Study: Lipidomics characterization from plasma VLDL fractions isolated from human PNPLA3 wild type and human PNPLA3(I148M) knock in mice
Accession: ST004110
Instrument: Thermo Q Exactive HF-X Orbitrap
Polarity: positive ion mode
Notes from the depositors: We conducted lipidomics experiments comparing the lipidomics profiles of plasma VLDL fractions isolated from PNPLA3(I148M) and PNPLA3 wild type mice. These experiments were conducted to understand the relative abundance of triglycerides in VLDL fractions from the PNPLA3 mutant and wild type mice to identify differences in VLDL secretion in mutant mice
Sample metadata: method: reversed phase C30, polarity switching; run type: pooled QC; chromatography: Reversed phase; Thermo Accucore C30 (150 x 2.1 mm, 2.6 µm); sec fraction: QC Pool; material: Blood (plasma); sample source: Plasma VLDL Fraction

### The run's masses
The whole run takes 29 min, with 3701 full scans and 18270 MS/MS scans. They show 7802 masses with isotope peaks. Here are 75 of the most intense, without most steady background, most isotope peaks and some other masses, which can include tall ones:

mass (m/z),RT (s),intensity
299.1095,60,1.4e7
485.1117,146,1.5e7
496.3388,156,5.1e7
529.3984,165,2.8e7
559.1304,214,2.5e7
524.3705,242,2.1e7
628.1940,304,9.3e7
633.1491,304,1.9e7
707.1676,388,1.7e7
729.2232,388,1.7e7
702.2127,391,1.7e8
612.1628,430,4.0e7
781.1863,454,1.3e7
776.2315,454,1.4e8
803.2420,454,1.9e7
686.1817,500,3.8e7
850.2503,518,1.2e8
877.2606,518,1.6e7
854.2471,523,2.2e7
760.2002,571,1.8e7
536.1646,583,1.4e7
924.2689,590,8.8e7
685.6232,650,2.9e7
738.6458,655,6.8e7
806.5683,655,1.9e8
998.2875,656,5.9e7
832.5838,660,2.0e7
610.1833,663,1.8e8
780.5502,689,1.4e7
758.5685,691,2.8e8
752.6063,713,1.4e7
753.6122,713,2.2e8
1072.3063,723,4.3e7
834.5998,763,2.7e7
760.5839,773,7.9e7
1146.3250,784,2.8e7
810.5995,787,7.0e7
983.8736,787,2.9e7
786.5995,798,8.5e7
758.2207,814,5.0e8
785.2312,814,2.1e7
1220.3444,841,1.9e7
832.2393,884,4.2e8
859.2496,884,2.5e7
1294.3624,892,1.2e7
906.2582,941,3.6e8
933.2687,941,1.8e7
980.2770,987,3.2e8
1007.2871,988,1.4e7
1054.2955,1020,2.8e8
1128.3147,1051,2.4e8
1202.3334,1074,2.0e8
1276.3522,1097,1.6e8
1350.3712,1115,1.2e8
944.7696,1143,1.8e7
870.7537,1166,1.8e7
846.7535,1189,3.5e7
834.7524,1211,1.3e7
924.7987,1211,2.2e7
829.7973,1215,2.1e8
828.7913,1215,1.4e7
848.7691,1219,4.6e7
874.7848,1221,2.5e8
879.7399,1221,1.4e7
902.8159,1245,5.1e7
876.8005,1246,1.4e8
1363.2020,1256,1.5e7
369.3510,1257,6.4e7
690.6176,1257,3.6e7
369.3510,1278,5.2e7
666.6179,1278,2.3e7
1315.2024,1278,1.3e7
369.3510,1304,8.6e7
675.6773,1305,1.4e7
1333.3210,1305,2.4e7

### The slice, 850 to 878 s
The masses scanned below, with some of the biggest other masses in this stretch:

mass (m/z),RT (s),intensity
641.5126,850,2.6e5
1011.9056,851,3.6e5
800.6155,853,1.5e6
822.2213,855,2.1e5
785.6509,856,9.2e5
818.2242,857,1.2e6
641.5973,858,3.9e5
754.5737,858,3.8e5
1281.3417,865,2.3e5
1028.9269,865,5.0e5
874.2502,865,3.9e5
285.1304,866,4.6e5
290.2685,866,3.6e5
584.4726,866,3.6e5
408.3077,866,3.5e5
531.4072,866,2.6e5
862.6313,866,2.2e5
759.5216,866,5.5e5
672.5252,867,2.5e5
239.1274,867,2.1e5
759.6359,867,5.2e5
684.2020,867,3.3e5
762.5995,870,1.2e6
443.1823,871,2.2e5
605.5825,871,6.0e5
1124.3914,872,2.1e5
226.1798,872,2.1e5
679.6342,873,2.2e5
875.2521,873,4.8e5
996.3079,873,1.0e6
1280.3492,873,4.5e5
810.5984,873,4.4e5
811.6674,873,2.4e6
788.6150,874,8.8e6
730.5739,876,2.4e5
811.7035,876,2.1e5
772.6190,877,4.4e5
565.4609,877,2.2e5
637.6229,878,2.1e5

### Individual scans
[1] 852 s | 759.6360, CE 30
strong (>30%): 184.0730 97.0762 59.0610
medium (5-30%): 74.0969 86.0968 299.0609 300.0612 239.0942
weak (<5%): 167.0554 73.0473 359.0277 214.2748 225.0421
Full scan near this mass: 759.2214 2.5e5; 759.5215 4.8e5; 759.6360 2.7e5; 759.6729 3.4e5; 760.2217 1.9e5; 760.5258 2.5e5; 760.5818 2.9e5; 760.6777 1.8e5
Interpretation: [M+H]+ of SM 38:1;O2, C43H87N2O6P. Estimated probability 0.92.
Assigned peaks:
- 184.0730 C5H15NO4P+
- 97.0762 C5H9N2+
- 86.0968 C5H12N+
- 74.0969 C4H12N+
- 59.0610 C2H7N2+

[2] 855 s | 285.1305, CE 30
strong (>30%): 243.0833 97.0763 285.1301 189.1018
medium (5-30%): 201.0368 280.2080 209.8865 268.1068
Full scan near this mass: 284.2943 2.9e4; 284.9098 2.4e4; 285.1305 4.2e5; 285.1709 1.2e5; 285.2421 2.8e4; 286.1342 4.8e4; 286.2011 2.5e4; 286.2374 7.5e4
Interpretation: Precursor loses C3H6 to 243.0833.

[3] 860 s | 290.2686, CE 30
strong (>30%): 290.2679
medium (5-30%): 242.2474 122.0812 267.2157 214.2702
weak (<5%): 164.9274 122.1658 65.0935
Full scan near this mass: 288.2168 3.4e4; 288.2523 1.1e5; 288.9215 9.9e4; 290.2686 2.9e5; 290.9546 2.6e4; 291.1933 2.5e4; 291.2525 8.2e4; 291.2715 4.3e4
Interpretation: Ion formula probably C16H36NO3+. Estimated probability 0.65.
Assigned peaks:
- 290.2679 C16H36NO3+ (precursor)
- 242.2474 C15H32NO+ (loss of CH4O2)
- 122.0812 C4H12NO3+ (loss of C12H24)

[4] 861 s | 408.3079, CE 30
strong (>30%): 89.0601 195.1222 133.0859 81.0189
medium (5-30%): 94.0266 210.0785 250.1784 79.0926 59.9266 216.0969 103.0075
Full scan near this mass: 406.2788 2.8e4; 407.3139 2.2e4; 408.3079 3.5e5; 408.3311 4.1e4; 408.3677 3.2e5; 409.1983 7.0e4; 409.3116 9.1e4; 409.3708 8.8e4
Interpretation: Low-mass fragments fit 133.0859 C6H13O3+, 89.0601 C4H9O2+. Often a marker: 133.0859 (polyethylene glycol unit), 89.0601 (polyethylene glycol unit); isomers are possible. The spectrum may be mixed.

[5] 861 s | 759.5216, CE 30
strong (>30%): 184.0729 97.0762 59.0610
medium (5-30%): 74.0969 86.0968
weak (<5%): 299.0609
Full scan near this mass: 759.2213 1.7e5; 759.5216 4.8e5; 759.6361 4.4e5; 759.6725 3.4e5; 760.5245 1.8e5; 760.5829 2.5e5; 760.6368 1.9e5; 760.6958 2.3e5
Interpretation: Low-mass fragments fit 97.0762 C5H9N2+, 86.0968 C5H12N+, 74.0969 C4H12N+. The spectrum may be mixed.

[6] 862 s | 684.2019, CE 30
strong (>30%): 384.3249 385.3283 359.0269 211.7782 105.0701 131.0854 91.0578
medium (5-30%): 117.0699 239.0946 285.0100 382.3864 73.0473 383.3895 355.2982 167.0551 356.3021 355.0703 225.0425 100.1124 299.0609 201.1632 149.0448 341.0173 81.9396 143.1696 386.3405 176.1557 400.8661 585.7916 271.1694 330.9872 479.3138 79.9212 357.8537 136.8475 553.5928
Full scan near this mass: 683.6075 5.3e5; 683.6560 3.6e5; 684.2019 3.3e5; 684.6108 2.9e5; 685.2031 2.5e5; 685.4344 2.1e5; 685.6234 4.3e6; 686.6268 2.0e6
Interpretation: Low-mass fragments fit 149.0448 C5H9O5+, 131.0854 C10H11+, 117.0699 C9H9+, 105.0701 C8H9+, 100.1124 C6H14N+.

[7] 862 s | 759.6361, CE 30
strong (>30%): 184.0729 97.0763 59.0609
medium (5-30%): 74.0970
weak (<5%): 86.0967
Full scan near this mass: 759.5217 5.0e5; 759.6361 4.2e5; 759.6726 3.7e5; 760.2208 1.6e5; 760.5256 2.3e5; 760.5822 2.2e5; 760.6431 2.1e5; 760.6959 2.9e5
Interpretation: [M+H]+ of SM 38:1;O2, C43H87N2O6P. Estimated probability 0.92.
Assigned peaks:
- 184.0729 C5H15NO4P+
- 97.0763 C5H9N2+
- 86.0967 C5H12N+
- 74.0970 C4H12N+
- 59.0609 C2H7N2+

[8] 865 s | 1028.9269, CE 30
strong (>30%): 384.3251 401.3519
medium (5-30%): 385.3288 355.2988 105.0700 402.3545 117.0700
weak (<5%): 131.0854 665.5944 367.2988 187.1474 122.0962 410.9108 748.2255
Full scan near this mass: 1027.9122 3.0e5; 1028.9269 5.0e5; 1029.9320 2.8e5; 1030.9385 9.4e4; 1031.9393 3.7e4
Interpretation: Low-mass fragments fit 117.0700 C9H9+, 105.0700 C8H9+.

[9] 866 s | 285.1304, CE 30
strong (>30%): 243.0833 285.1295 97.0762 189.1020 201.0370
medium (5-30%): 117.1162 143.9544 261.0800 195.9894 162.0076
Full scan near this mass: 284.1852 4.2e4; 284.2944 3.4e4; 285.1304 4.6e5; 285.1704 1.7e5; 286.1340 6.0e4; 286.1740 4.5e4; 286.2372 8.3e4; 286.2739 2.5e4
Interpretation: Precursor loses C3H6 to 243.0833. Low-mass fragments fit 97.0762 C5H9N2+.

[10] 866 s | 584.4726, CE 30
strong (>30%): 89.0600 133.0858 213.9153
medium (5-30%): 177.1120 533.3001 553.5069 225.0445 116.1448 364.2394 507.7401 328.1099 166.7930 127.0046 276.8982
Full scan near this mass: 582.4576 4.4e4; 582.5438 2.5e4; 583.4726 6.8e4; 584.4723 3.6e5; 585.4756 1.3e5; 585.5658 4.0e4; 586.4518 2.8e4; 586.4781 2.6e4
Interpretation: Ion formula probably C30H66NO9+. This spectrum alone may not be enough to confirm it. Estimated probability 0.67.
Structure candidates for C30H62O9 [M+NH4]+, most likely first:
- CCCCCCCCCCCCCCOCCOCCOCCOCCOCCOCCOCCOCCO: 0.31
- something else: 0.69
Assigned peaks:
- 177.1120 C8H17O4+
- 133.0858 C6H13O3+
- 89.0600 C4H9O2+

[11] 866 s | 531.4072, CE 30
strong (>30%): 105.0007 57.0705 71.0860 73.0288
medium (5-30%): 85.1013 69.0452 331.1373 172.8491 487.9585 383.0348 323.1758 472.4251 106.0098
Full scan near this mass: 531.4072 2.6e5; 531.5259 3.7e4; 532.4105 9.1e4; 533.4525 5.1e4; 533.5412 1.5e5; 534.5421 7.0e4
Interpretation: Ion formula probably C30H59O5S+. Estimated probability 0.66.
Structure candidates for C30H58O5S [M+H]+, most likely first:
- Didodecyl 3,3'-sulphinylbispropionate, CCCCCCCCCCCCOC(=O)CC[S+]([O-])CCC(=O)OCCCCCCCCCCCC: 0.14
- CCCCCCCCCCCCOC(=O)CCSCCC(=O)OCCCCCCCCCCCCO (in silico): 0.03
- something else: 0.83
Assigned peaks:
- 105.0007 C3H5O2S+
- 85.1013 C6H13+
- 73.0288 C3H5O2+
- 71.0860 C5H11+
- 57.0705 C4H9+

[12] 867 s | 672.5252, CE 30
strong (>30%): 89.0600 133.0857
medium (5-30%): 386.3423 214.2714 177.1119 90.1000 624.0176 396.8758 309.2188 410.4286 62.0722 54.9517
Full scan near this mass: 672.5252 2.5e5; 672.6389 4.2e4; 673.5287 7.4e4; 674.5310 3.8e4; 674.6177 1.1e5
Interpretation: Low-mass fragments fit 133.0857 C6H13O3+, 89.0600 C4H9O2+. Often a marker: 133.0857 (polyethylene glycol unit), 89.0600 (polyethylene glycol unit); isomers are possible.

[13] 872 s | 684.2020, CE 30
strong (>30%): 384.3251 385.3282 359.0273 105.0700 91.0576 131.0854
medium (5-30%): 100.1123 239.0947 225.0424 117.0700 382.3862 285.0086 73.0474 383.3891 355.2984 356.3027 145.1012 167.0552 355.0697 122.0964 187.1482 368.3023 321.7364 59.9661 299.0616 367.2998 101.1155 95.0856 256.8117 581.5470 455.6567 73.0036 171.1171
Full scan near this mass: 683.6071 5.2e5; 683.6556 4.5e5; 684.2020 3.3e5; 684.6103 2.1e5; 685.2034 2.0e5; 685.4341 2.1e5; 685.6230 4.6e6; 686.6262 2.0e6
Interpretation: Low-mass fragments fit 171.1171 C13H15+, 145.1012 C11H13+, 131.0854 C10H11+, 122.0964 C8H12N+, 117.0700 C9H9+, 105.0700 C8H9+, 100.1123 C6H14N+, 95.0856 C7H11+.

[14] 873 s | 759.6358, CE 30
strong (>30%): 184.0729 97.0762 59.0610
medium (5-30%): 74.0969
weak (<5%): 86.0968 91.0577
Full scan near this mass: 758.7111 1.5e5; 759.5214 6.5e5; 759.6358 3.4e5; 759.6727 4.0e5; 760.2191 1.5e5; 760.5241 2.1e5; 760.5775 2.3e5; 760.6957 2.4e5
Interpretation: [M+H]+ of SM 38:1;O2, C43H87N2O6P. Estimated probability 0.92.
Assigned peaks:
- 184.0729 C5H15NO4P+
- 97.0762 C5H9N2+
- 86.0968 C5H12N+
- 74.0969 C4H12N+
- 59.0610 C2H7N2+

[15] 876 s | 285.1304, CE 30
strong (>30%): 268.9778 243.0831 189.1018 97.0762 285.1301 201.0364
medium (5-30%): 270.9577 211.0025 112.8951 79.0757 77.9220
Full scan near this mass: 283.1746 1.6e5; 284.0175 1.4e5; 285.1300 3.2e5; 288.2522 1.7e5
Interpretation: Precursor loses C3H6 to 243.0831. Low-mass fragments fit 97.0762 C5H9N2+.

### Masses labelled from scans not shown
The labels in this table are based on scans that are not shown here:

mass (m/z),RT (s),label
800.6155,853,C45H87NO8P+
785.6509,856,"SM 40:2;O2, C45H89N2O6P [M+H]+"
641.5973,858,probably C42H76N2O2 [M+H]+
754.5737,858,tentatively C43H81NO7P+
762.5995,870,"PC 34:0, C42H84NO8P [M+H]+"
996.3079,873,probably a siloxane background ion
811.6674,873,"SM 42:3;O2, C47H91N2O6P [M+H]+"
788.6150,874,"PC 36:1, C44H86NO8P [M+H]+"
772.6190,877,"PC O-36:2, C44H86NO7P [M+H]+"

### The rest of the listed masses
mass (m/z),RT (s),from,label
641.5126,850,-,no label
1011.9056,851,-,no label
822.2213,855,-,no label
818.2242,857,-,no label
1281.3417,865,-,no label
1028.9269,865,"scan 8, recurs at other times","no label (perhaps background, or a peak's tail)"
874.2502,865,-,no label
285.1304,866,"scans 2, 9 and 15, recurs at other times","no label (perhaps background, or a peak's tail)"
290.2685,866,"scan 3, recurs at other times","tentatively C16H36NO3+ (perhaps background, or a peak's tail)"
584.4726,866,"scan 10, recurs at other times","tentatively C30H66NO9+ (perhaps background, or a peak's tail)"
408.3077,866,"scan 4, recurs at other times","no label (perhaps background, or a peak's tail)"
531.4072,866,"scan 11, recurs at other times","tentatively C30H59O5S+ (perhaps background, or a peak's tail)"
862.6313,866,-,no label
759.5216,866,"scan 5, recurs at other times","no label (perhaps background, or a peak's tail)"
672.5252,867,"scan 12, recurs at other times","no label (perhaps background, or a peak's tail)"
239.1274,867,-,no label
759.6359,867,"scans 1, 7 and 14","SM 38:1;O2, C43H87N2O6P [M+H]+"
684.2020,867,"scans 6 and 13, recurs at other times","no label (perhaps background, or a peak's tail)"
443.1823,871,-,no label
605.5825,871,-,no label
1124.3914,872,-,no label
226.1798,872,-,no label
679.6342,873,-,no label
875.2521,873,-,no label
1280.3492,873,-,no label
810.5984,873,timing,probably [M+Na]+ of the molecule that gives 788.6150 (PC 36:1)
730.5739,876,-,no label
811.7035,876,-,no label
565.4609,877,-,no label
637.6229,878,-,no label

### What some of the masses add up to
- At 874 s, 2 masses probably come from one molecule, PC 36:1 (C44H86NO8P): 788.6150 [M+H]+ and 810.5984 [M+Na]+.